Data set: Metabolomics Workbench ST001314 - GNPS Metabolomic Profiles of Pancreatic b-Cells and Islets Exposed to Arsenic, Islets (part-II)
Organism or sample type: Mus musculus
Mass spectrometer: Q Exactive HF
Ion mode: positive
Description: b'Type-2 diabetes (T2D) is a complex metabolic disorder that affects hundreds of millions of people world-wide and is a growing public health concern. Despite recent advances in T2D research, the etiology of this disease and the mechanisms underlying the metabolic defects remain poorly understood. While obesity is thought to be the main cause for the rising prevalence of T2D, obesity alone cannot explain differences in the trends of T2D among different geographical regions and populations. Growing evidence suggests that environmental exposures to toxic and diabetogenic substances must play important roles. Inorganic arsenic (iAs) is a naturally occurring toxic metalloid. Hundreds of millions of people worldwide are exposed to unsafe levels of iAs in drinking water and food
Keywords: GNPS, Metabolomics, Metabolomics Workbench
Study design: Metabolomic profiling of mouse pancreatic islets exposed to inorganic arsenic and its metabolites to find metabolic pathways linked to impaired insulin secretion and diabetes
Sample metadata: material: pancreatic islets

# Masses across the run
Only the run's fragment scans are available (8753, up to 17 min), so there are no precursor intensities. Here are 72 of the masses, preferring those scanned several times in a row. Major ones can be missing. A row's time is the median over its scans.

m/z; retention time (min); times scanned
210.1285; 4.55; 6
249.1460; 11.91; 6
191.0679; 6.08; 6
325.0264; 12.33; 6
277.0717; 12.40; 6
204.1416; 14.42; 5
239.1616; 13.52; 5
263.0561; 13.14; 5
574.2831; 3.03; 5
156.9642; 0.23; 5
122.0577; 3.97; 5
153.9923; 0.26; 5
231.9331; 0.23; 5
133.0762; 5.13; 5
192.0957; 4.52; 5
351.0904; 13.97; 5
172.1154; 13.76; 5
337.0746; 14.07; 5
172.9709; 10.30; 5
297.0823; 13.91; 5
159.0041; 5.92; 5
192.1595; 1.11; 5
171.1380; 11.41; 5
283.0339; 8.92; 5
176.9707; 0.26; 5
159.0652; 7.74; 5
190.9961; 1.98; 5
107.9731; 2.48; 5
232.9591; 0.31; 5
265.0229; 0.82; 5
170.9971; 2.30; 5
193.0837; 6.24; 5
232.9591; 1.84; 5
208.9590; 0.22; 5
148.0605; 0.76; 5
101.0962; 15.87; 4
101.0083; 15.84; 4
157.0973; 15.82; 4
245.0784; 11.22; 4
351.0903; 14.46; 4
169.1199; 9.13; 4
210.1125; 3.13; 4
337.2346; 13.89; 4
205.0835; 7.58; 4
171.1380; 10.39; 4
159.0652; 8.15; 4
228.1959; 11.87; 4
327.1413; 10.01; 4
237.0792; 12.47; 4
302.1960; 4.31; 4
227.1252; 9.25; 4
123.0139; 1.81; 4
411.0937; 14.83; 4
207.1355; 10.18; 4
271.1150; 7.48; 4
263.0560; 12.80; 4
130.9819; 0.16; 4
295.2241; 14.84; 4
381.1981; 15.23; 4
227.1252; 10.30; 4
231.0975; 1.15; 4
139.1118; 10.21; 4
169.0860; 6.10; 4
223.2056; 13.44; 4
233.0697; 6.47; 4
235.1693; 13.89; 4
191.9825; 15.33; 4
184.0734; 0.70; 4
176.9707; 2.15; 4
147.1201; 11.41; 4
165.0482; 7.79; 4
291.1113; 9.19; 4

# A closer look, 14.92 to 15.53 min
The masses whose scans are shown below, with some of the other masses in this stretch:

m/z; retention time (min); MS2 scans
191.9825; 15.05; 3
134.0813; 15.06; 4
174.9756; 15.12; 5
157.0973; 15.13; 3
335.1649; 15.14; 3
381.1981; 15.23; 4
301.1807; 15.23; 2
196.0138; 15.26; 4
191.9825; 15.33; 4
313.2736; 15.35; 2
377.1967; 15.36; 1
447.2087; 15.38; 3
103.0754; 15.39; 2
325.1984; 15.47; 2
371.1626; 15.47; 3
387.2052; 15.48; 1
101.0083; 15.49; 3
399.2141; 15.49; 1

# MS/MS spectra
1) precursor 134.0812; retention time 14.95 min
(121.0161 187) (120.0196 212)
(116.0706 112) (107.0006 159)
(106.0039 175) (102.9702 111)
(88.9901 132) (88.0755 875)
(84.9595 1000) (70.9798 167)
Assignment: C5H12NO3+; most likely C5H11NO3 as [M+H]+. No structure assigned. Some main peaks are unassigned, so the spectrum may be mixed.

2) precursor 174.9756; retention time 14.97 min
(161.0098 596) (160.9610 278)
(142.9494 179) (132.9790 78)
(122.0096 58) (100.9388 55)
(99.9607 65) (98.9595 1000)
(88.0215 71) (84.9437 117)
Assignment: Likely inorganic or metal-containing ion. Estimated probability 0.80.

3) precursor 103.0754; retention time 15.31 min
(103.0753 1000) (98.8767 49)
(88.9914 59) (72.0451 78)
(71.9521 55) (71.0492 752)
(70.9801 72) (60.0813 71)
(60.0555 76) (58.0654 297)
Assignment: C5H11O2+; most likely C5H10O2 as [M+H]+. No structure assigned. A better scan would help confirm this. Estimated probability 0.90.
Chance of each structure for C5H10O2 [M+H]+:
0.40 Methyl isobutyrate, COC(=O)C(C)C
0.09 Methyl butyrate, CCCC(=O)OC
0.51 other
Peak formulas, by exact mass:
71.0492: C4H7O+ (CH4O lost)
103.0753: C5H11O2+ (precursor)

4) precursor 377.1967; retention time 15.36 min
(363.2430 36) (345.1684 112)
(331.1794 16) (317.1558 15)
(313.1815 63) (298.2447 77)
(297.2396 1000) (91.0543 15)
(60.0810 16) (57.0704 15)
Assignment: C16H34NaO6S+; most likely C16H34O6S as [M+Na]+. No structure assigned. Estimated probability 0.76.
Chance of each structure for C16H34O6S [M+Na]+:
0.45 2-(2-dodecoxyethoxy)ethyl hydrogen sulfate, CCCCCCCCCCCCOCCOCCOS(=O)(=O)O
0.55 other
Peak formulas, by exact mass:
297.2396: C16H34NaO3+ (SO3 lost)
313.1815: C15H30NaO3S+ (CH2O2 + H2O lost)

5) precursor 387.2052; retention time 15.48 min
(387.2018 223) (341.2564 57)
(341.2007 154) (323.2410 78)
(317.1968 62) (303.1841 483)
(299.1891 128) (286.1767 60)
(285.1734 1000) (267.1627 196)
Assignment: Formula candidates: C16H37O6P2+, score 0.19. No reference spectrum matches.

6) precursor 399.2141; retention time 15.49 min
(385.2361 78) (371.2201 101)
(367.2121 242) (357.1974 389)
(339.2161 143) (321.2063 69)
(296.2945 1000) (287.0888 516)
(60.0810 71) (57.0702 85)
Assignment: Losses from the precursor: CO to 371.2201. No formula scored well. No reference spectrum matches.

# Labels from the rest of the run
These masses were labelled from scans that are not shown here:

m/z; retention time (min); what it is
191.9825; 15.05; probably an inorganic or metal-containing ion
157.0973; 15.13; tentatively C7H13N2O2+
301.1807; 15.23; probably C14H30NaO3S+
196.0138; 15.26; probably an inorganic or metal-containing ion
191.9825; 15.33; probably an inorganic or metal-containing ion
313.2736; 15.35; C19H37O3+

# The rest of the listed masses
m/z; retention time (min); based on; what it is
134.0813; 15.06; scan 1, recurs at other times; probably C5H11NO3 [M+H]+ (the spectrum may be mixed) (perhaps background, or a peak's tail)
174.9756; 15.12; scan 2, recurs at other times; probably an inorganic or metal-containing ion (perhaps background, or a peak's tail)
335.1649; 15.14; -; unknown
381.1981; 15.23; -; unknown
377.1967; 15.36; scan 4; probably C16H34O6S [M+Na]+
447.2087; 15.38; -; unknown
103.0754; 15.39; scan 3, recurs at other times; probably C5H10O2 [M+H]+ (perhaps background, or a peak's tail)
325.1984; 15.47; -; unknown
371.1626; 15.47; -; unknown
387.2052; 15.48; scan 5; unknown
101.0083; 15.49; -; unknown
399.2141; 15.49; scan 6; unknown